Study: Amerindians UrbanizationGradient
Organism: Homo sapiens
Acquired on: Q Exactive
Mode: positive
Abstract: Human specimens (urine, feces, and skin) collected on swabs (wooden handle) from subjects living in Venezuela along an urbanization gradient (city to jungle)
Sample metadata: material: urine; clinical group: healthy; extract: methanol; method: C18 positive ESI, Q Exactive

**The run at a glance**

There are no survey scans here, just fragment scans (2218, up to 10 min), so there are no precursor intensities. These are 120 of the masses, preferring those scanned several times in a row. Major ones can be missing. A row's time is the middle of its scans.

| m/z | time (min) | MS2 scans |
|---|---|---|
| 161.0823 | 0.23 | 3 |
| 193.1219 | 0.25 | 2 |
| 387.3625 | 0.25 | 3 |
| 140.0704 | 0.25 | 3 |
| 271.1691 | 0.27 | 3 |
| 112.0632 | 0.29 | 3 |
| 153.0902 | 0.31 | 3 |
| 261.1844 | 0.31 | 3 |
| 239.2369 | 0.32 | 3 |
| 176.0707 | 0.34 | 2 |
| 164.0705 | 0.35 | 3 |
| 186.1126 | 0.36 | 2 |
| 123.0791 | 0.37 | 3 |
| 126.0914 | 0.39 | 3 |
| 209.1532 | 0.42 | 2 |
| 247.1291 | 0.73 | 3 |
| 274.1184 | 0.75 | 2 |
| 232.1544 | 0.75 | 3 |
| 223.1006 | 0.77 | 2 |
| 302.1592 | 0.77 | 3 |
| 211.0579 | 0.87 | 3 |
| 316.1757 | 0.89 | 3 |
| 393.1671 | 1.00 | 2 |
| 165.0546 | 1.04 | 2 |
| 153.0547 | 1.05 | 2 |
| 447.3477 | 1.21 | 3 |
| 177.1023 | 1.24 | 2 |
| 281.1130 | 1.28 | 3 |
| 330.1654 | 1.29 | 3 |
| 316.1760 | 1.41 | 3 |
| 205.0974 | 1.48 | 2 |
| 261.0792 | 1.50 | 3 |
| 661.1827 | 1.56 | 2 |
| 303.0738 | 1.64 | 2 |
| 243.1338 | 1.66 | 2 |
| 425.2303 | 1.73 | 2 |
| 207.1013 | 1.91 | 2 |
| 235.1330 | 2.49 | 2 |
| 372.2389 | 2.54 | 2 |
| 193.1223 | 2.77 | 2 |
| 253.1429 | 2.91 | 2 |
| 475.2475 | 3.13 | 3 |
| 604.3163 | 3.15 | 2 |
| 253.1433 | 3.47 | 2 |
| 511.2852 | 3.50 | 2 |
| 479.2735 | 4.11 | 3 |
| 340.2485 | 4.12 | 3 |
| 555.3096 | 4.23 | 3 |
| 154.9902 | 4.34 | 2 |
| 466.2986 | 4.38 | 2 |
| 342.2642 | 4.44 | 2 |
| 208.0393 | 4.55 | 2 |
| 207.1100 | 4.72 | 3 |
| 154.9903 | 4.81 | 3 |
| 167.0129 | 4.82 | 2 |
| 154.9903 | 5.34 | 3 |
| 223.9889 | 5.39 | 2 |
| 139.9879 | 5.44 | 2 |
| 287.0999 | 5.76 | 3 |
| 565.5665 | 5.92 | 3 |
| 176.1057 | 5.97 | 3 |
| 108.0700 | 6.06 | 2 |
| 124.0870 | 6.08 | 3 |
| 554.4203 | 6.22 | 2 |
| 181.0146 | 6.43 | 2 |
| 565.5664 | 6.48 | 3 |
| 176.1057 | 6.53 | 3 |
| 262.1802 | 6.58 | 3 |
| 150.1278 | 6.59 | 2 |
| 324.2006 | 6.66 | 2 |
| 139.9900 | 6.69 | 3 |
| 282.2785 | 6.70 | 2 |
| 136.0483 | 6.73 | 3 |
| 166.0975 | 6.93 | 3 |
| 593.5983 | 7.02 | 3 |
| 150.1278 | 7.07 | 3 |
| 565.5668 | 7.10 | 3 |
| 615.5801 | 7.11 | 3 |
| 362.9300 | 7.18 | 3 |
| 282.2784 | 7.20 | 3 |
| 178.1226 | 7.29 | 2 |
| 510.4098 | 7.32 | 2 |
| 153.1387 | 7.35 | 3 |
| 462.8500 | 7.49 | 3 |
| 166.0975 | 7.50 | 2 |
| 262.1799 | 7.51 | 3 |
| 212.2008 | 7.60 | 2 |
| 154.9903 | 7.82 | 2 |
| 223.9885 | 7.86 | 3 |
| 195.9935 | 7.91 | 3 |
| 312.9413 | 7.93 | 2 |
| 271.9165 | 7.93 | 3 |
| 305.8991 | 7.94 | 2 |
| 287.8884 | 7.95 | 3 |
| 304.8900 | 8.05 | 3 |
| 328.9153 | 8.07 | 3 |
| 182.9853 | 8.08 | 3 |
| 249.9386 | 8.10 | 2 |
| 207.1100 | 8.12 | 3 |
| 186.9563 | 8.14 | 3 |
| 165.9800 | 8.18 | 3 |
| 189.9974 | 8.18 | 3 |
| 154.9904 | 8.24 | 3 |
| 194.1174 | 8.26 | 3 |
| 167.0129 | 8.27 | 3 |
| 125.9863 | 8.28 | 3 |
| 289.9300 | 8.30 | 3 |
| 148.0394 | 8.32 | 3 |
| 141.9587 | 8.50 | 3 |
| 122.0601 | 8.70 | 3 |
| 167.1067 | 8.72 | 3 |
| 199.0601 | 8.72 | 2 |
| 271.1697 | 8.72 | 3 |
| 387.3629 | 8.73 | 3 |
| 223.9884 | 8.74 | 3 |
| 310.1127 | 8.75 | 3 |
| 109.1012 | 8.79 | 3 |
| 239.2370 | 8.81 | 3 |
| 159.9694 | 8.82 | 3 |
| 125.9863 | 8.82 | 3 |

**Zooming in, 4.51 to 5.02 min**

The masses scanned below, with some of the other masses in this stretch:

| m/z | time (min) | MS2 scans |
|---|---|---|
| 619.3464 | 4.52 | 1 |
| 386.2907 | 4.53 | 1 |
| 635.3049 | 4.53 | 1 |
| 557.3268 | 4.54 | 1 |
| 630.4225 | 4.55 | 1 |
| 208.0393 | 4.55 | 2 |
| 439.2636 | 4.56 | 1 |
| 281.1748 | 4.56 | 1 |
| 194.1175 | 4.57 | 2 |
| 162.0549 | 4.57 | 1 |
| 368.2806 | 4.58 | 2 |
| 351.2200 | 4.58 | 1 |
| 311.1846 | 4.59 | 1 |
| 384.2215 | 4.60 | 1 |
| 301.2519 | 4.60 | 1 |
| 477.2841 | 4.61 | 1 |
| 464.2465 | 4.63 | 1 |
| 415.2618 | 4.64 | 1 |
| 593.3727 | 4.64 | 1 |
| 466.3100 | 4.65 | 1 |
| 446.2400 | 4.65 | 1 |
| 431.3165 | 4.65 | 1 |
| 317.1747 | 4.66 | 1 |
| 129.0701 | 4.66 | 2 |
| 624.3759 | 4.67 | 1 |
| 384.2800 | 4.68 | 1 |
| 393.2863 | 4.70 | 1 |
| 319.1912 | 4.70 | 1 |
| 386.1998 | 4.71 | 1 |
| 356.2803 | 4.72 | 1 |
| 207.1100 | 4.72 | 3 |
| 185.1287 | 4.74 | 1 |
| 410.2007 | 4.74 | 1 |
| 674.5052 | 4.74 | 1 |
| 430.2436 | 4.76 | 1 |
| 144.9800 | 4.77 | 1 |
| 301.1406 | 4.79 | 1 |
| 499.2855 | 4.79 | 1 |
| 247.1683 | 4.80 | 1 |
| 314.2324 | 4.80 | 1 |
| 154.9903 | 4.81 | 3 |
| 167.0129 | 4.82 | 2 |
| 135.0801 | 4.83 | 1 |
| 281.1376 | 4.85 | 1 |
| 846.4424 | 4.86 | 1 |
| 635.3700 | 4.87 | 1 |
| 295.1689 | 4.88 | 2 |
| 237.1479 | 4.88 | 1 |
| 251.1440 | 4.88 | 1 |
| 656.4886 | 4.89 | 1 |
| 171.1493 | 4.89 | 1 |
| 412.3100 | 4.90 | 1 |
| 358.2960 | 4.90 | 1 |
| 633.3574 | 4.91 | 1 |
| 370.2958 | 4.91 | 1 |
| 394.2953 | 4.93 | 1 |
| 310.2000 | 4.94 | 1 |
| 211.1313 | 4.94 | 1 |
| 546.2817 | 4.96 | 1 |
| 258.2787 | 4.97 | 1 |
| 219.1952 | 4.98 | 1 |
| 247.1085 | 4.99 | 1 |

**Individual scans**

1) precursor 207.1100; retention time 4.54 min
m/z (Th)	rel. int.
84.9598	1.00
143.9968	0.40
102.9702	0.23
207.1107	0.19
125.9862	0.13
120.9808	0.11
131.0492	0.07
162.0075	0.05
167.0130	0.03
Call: Composition C9H16N2NaO2+; not identified further. Another ion of the same compound would help confirm this. Some main peaks are unassigned, so the spectrum may be mixed.

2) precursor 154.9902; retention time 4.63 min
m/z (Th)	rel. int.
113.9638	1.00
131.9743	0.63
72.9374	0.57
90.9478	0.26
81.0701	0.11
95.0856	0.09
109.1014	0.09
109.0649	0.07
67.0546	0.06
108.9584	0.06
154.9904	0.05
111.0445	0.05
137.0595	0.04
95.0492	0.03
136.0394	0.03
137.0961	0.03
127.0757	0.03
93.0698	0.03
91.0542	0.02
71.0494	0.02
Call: Reads as inorganic or metal-containing ion. Estimated probability 0.80.

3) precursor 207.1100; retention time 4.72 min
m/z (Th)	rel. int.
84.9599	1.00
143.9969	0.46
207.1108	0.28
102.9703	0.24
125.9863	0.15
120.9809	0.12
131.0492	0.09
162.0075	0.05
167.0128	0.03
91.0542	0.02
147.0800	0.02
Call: Composition C9H16N2NaO2+; not identified further. Another ion of the same compound would help confirm this. Some main peaks are unassigned, so the spectrum may be mixed.

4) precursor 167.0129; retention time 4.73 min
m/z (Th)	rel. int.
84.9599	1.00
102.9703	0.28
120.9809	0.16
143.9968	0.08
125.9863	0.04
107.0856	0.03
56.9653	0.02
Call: Reads as inorganic or metal-containing ion. Estimated probability 0.80.

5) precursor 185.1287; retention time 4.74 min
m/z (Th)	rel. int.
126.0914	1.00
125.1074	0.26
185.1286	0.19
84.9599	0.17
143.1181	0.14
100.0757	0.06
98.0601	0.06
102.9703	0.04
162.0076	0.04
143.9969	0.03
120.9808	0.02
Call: [M+H]+ of C9H16N2O2; best candidate, uncertain: N-[3-(2-oxopyrrolidin-1-yl)propyl]acetamide, CC(=O)NCCCN1CCCC1=O. Estimated probability 0.50.
Ranked candidates for C9H16N2O2 [M+H]+:
- N-[3-(2-oxopyrrolidin-1-yl)propyl]acetamide, CC(=O)NCCCN1CCCC1=O, p=0.50
- something else, p=0.50
Peak formulas, by exact mass:
- 185.1286: C9H17N2O2+ (precursor)
- 143.1181: C7H15N2O+
- 126.0914: C7H12NO+
- 125.1074: C7H13N2+
- 100.0757: C5H10NO+
- 98.0601: C5H8NO+

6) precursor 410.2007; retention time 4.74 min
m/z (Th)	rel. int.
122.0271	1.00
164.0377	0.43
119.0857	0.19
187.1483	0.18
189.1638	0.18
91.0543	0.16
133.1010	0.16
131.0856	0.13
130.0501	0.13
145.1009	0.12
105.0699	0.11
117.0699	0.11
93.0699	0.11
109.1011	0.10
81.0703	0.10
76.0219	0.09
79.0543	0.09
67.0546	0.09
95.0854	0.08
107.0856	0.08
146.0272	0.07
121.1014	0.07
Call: Ion C21H32NO5S+, likely [M+H]+ of C21H31NO5S; structure open. Estimated probability 0.77.
Ranked candidates for C21H31NO5S [M+H]+:
- CCCCCC=CC=CC=CC=CC(CC(=O)O)SCC(NC(C)=O)C(=O)O (in silico), p=0.20
- something else, p=0.80
Peak formulas, by exact mass:
- 189.1638: C14H21+
- 187.1483: C14H19+
- 164.0377: C5H10NO3S+
- 146.0272: C5H8NO2S+
- 145.1009: C11H13+
- 133.1010: C10H13+
- 131.0856: C10H11+
- 130.0501: C5H8NO3+
- 122.0271: C3H8NO2S+
- 121.1014: C9H13+
- 119.0857: C9H11+
- 117.0699: C9H9+
- 109.1011: C8H13+
- 107.0856: C8H11+
- 105.0699: C8H9+
- 95.0854: C7H11+
- 93.0699: C7H9+
- 91.0543: C7H7+
- 81.0703: C6H9+
- 79.0543: C6H7+
- 76.0219: C2H6NS+
- 67.0546: C5H7+

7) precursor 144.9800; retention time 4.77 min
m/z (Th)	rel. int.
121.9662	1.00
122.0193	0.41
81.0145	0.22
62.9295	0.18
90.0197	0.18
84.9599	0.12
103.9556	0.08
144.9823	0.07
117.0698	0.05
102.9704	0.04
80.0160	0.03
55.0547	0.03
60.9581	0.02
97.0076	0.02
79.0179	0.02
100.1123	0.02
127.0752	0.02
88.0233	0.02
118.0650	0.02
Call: Reads as inorganic or metal-containing ion. This scan alone may not settle the call. Estimated probability 0.78.

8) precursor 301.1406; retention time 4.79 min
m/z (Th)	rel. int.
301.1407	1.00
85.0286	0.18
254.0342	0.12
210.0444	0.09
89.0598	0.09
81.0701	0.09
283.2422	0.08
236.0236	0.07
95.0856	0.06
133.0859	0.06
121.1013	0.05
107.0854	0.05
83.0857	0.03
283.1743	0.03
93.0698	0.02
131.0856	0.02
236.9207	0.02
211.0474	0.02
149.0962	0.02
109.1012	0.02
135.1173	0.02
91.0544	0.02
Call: Ion C16H22NaO4+, likely [M+Na]+ of C16H22O4; structure open. Estimated probability 0.83.
Peak formulas, by exact mass:
- 301.1407: C16H22NaO4+ (precursor)
- 149.0962: C10H13O+
- 135.1173: C10H15+
- 131.0856: C10H11+
- 121.1013: C9H13+
- 109.1012: C8H13+
- 107.0854: C8H11+
- 95.0856: C7H11+
- 93.0698: C7H9+
- 91.0544: C7H7+
- 85.0286: C4H5O2+
- 83.0857: C6H11+
- 81.0701: C6H9+

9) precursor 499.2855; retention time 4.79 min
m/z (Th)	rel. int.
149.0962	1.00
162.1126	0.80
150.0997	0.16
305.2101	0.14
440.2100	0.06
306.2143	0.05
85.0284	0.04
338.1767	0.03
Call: Small ions: 162.1126 C7H16NO3+, 149.0962 C10H13O+.

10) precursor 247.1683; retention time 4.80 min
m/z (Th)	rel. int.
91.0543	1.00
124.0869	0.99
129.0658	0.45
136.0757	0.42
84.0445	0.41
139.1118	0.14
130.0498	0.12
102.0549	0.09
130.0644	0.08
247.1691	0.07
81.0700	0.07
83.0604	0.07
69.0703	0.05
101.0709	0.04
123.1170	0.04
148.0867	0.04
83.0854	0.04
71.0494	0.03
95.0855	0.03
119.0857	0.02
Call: Best ion formula, uncertain: C16H23O2+.

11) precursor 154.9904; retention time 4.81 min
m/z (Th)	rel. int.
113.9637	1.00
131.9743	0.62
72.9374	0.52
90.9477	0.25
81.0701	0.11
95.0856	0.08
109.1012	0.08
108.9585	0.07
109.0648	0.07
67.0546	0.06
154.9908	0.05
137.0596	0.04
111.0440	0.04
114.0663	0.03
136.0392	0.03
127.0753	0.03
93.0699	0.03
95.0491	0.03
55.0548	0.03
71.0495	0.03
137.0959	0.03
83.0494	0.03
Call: Reads as inorganic or metal-containing ion. Estimated probability 0.80.

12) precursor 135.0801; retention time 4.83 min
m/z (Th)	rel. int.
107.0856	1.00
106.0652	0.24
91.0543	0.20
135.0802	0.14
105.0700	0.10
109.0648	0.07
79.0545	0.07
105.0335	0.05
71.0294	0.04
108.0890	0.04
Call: Ion C9H11O+, likely [M+H]+ of C9H10O; structure open. Estimated probability 0.87. Class: Benzene and substituted derivatives.
Ranked candidates for C9H10O [M+H]+:
- 3,4-Dimethylbenzaldehyde, Cc1ccc(C=O)cc1C, p=0.15
- 2,4-Dimethylbenzaldehyde, Cc1ccc(C=O)c(C)c1, p=0.07
- 3,5-Dimethylbenzaldehyde, Cc1cc(C)cc(C=O)c1, p=0.04
- something else, p=0.74
Peak formulas, by exact mass:
- 135.0802: C9H11O+ (precursor)
- 109.0648: C7H9O+
- 107.0856: C8H11+
- 105.0700: C8H9+
- 105.0335: C7H5O+
- 91.0543: C7H7+
- 79.0545: C6H7+

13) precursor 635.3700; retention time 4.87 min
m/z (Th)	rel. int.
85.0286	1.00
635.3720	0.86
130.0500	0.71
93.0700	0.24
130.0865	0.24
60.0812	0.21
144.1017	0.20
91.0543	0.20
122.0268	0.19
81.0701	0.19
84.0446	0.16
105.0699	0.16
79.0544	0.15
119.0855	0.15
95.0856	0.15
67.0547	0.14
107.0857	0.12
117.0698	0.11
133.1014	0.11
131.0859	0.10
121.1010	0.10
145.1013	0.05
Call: Small ions: 145.1013 C11H13+, 133.1014 C10H13+, 131.0859 C10H11+, 130.0865 C6H12NO2+, 130.0500 C5H8NO3+, 121.1010 C9H13+, 119.0855 C9H11+, 117.0698 C9H9+, 107.0857 C8H11+, 105.0699 C8H9+, 95.0856 C7H11+, 93.0700 C7H9+, 91.0543 C7H7+, 85.0286 C4H5O2+, 84.0446 C4H6NO+, 81.0701 C6H9+, 79.0544 C6H7+, 67.0547 C5H7+, 60.0812 C3H10N+. Possible markers: 91.0543 (benzyl or tropylium), 85.0286 (the acylcarnitine marker), 84.0446 (glutamate or glutamine fragment). Candidate ion formulas, none certain: C37H51N2O7+ 0.09.

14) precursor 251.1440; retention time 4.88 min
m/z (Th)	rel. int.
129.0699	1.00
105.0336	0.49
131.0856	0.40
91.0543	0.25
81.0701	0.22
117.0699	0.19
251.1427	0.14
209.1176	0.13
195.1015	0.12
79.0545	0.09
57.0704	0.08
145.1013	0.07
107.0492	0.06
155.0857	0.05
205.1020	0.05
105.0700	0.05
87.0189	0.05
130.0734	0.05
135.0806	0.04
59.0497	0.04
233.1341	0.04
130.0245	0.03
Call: Ion C18H19O+, likely [M+H]+ of C18H18O; structure open. Estimated probability 0.90.
Peak formulas, by exact mass:
- 251.1427: C18H19O+ (precursor)
- 205.1020: C16H13+
- 155.0857: C12H11+
- 145.1013: C11H13+
- 131.0856: C10H11+
- 129.0699: C10H9+
- 117.0699: C9H9+
- 107.0492: C7H7O+
- 105.0700: C8H9+
- 105.0336: C7H5O+
- 91.0543: C7H7+
- 81.0701: C6H9+
- 79.0545: C6H7+
- 57.0704: C4H9+

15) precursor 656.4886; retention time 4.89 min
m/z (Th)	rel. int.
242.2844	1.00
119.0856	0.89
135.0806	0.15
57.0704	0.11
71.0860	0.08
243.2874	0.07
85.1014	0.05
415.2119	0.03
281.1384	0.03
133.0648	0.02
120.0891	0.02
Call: Candidate ion formulas, none certain: C40H66NO6+ 0.79. Assuming C40H66NO6+: assigned product ions: 242.2844 C16H36N+, 135.0806 C9H11O+, 119.0856 C9H11+, 85.1014 C6H13+, 71.0860 C5H11+, 57.0704 C4H9+.

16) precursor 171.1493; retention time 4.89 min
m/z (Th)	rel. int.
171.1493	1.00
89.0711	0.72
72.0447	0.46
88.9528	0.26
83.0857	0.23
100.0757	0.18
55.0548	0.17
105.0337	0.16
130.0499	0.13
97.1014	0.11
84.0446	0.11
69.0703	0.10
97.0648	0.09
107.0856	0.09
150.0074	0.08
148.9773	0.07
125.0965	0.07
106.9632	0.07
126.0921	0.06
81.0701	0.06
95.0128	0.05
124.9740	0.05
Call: Ion C9H19N2O+, likely [M+H]+ of C9H18N2O; structure open. Estimated probability 0.89.
Peak formulas, by exact mass:
- 171.1493: C9H19N2O+ (precursor)
- 126.0921: C7H12NO+
- 125.0965: C8H13O+
- 107.0856: C8H11+
- 100.0757: C5H10NO+
- 97.1014: C7H13+
- 97.0648: C6H9O+
- 89.0711: C3H9N2O+
- 84.0446: C4H6NO+
- 83.0857: C6H11+
- 81.0701: C6H9+
- 72.0447: C3H6NO+
- 69.0703: C5H9+
- 55.0548: C4H7+

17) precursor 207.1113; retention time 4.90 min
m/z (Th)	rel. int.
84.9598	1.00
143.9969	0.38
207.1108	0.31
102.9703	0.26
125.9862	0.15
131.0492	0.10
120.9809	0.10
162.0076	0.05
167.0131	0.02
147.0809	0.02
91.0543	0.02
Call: Best ion formula, uncertain: C9H16N2NaO2+. Another ion of the same compound would help confirm this. Some main peaks are unassigned, so the spectrum may be mixed.

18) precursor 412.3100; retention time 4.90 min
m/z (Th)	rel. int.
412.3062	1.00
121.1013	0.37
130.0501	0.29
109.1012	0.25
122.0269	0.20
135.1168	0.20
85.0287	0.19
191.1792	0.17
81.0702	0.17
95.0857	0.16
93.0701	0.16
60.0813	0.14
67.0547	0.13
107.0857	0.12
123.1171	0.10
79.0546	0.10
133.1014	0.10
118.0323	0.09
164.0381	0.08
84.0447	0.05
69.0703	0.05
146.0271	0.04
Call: Small ions: 135.1168 C10H15+, 133.1014 C10H13+, 130.0501 C5H8NO3+, 123.1171 C9H15+, 121.1013 C9H13+, 109.1012 C8H13+, 107.0857 C8H11+, 95.0857 C7H11+, 93.0701 C7H9+, 85.0287 C4H5O2+, 84.0447 C4H6NO+, 81.0702 C6H9+, 79.0546 C6H7+, 69.0703 C5H9+, 67.0547 C5H7+, 60.0813 C3H10N+. Possible markers: 85.0287 (the acylcarnitine marker).

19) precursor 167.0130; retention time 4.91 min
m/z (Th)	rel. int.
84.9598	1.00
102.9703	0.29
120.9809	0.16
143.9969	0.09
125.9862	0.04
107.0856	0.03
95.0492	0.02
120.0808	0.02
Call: Reads as inorganic or metal-containing ion. Estimated probability 0.80.

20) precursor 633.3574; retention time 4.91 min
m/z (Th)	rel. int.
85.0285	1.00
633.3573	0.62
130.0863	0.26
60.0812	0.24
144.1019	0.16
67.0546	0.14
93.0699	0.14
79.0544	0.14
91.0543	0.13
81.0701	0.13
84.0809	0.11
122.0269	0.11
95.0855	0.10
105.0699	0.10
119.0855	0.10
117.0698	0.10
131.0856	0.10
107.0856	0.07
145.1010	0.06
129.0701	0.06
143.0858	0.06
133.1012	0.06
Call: Small ions: 145.1010 C11H13+, 143.0858 C11H11+, 133.1012 C10H13+, 131.0856 C10H11+, 130.0863 C6H12NO2+, 129.0701 C10H9+, 119.0855 C9H11+, 117.0698 C9H9+, 107.0856 C8H11+, 105.0699 C8H9+, 95.0855 C7H11+, 93.0699 C7H9+, 91.0543 C7H7+, 85.0285 C4H5O2+, 84.0809 C5H10N+, 81.0701 C6H9+, 79.0544 C6H7+, 67.0546 C5H7+, 60.0812 C3H10N+. Possible markers: 85.0285 (the acylcarnitine marker). Candidate ion formulas, none certain: C34H53N2O7S+ 0.15.

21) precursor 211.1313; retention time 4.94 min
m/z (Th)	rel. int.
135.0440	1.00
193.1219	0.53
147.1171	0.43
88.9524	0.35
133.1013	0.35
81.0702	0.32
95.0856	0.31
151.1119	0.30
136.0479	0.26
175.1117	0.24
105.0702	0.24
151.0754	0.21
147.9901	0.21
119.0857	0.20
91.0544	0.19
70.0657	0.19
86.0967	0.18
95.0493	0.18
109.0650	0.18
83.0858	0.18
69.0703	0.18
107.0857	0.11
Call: Mass differences fit H2O to 193.1219. Small ions: 151.1119 C10H15O+, 147.1171 C11H15+, 133.1013 C10H13+, 119.0857 C9H11+, 109.0650 C7H9O+, 107.0857 C8H11+, 105.0702 C8H9+, 95.0856 C7H11+, 95.0493 C6H7O+, 91.0544 C7H7+, 86.0967 C5H12N+, 83.0858 C6H11+, 81.0702 C6H9+, 69.0703 C5H9+. Possible markers: 91.0544 (benzyl or tropylium), 86.0967 (leucine or isoleucine immonium).

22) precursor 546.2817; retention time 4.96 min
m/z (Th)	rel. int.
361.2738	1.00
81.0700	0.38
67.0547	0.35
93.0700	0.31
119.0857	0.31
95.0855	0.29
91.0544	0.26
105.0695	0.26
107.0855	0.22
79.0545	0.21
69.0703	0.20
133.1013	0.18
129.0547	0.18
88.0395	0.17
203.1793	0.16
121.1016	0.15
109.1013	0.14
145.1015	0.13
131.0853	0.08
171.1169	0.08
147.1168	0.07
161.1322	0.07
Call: A weak lead: LPS 20:4, C26H44NO9P, [M+H]+. Estimated probability 0.54.
Peak formulas, by exact mass:
- 361.2738: C23H37O3+
- 203.1793: C15H23+
- 171.1169: C13H15+
- 161.1322: C12H17+
- 147.1168: C11H15+
- 145.1015: C11H13+
- 133.1013: C10H13+
- 131.0853: C10H11+
- 129.0547: C6H9O3+
- 121.1016: C9H13+
- 119.0857: C9H11+
- 109.1013: C8H13+
- 107.0855: C8H11+
- 105.0695: C8H9+
- 95.0855: C7H11+
- 93.0700: C7H9+
- 91.0544: C7H7+
- 88.0395: C3H6NO2+
- 81.0700: C6H9+
- 79.0545: C6H7+
- 69.0703: C5H9+
- 67.0547: C5H7+

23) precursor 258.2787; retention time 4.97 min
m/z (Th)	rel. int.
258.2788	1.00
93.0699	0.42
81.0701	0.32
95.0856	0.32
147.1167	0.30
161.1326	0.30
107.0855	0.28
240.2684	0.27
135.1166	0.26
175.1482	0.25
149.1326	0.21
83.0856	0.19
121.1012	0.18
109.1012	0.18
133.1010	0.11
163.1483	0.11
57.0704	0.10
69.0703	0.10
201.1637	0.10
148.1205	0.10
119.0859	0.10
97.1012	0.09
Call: Composition C16H36NO+; not identified further. This scan alone may not settle the call.

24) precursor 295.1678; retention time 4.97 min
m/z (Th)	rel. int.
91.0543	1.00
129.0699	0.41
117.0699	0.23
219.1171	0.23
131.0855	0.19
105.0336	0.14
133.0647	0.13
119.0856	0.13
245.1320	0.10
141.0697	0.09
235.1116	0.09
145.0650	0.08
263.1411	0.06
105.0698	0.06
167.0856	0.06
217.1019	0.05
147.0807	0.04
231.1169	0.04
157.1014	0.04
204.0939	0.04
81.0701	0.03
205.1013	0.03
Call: Best ion formula, uncertain: C20H23O2+. Estimated probability 0.74.
Ranked candidates for C20H22O2 [M+H]+:
- uab-30, CC(=CC=CC(C)=CC(=O)O)C=C1CCCc2ccccc21, p=0.10
- something else, p=0.90
Peak formulas, by exact mass:
- 245.1320: C19H17+
- 235.1116: C17H15O+
- 219.1171: C17H15+
- 217.1019: C17H13+
- 167.0856: C13H11+
- 147.0807: C10H11O+
- 145.0650: C10H9O+
- 141.0697: C11H9+
- 133.0647: C9H9O+
- 131.0855: C10H11+
- 129.0699: C10H9+
- 119.0856: C9H11+
- 117.0699: C9H9+
- 105.0698: C8H9+
- 105.0336: C7H5O+
- 91.0543: C7H7+

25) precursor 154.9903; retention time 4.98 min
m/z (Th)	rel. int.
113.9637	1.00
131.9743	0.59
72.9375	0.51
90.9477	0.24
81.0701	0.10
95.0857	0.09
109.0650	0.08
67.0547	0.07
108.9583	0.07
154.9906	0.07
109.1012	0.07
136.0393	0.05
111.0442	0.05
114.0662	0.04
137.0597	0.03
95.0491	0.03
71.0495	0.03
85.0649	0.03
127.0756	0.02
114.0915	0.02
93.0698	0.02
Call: Reads as inorganic or metal-containing ion. Estimated probability 0.80.

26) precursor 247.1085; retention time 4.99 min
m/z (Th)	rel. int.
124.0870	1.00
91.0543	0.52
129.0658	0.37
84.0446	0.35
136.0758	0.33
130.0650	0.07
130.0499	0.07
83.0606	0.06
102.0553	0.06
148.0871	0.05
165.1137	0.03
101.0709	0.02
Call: [M+H]+ of C13H14N2O3, probably Antineoplaston A10, O=C1CCC(NC(=O)Cc2ccccc2)C(=O)N1. Estimated probability 0.77. Class: Carboxylic acids and derivatives.
Ranked candidates:
- Antineoplaston A10, O=C1CCC(NC(=O)Cc2ccccc2)C(=O)N1 as [M+H]+, p=0.77
- Phenylacetylglutamine, NC(=O)CCC(NC(=O)Cc1ccccc1)C(=O)O as [M+H-H2O]+, p=0.14
- something else, p=0.09
Peak formulas, by exact mass:
- 136.0758: C8H10NO+ (*NC(=O)Cc1ccccc1)
- 130.0650: C9H8N+
- 130.0499: C5H8NO3+
- 129.0658: C5H9N2O2+ (*NC1CCC(=O)NC1=O)
- 102.0553: C4H8NO2+
- 91.0543: C7H7+ benzyl/tropylium
- 84.0446: C4H6NO+
- 83.0606: C4H7N2+

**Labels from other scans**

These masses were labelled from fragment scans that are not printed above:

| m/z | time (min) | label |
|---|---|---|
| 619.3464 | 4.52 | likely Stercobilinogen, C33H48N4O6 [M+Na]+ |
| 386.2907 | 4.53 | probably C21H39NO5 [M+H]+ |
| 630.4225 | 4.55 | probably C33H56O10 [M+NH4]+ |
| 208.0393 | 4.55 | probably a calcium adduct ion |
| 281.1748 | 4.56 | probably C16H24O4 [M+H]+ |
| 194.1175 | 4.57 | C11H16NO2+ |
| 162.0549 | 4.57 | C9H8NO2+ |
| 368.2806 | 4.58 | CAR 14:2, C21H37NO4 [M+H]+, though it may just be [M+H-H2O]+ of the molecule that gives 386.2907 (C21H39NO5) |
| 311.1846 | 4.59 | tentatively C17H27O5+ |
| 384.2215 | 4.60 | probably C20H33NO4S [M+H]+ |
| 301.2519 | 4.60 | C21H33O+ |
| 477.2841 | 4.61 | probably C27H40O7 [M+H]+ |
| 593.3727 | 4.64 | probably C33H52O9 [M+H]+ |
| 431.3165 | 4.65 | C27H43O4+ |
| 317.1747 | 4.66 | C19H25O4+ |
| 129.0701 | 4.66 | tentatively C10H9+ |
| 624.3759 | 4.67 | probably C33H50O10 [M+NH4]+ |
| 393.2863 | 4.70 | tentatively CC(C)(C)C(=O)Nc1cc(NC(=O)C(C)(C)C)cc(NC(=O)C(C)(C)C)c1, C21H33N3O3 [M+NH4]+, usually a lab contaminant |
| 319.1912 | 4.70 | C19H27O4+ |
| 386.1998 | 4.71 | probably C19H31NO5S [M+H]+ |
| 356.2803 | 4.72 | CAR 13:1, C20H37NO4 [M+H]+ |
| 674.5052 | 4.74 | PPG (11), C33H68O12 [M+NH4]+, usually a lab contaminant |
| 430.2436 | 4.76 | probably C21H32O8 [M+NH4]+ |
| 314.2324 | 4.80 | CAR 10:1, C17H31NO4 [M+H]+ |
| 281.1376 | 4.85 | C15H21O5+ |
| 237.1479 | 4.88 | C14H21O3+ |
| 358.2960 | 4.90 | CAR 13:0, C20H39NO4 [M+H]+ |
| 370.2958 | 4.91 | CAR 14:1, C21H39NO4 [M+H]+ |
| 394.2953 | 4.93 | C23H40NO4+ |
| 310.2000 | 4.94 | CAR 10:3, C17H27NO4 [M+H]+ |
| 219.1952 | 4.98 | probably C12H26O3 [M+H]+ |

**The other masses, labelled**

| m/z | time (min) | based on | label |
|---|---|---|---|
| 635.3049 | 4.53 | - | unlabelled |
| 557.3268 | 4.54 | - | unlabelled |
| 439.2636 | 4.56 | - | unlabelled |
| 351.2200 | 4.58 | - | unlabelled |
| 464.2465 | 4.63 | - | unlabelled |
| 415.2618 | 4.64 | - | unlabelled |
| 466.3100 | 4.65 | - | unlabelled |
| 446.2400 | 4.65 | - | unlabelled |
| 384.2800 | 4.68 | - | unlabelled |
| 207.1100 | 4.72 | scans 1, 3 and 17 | probably C9H16N2NaO2+ (the spectrum may be mixed) |
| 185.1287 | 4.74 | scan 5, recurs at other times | tentatively N-[3-(2-oxopyrrolidin-1-yl)propyl]acetamide, C9H16N2O2 [M+H]+ (perhaps background, or a peak's tail) |
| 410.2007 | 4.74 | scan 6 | probably C21H31NO5S [M+H]+ |
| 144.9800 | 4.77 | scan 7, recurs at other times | probably an inorganic or metal-containing ion (perhaps background, or a peak's tail) |
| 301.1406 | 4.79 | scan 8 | probably C16H22O4 [M+Na]+ |
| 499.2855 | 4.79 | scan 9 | unlabelled |
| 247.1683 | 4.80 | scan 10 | tentatively C16H23O2+ |
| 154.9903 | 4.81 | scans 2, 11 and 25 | probably an inorganic or metal-containing ion |
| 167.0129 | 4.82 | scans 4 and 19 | probably an inorganic or metal-containing ion |
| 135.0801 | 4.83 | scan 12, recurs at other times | probably C9H10O [M+H]+ (perhaps background, or a peak's tail) |
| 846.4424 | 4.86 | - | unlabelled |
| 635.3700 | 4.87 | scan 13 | unlabelled |
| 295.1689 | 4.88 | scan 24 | tentatively C20H23O2+ |
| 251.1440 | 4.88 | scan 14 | probably C18H18O [M+H]+ |
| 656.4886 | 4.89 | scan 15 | unlabelled |
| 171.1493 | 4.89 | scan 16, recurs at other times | probably C9H18N2O [M+H]+ (perhaps background, or a peak's tail) |
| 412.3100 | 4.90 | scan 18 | unlabelled |
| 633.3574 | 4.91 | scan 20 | unlabelled |
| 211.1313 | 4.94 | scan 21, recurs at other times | unlabelled (perhaps background, or a peak's tail) |
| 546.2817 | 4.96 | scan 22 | tentatively LPS 20:4, C26H44NO9P [M+H]+ |
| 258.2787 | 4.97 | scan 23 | probably C16H36NO+ |
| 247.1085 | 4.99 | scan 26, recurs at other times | likely Antineoplaston A10, C13H14N2O3 [M+H]+ (perhaps background, or a peak's tail) |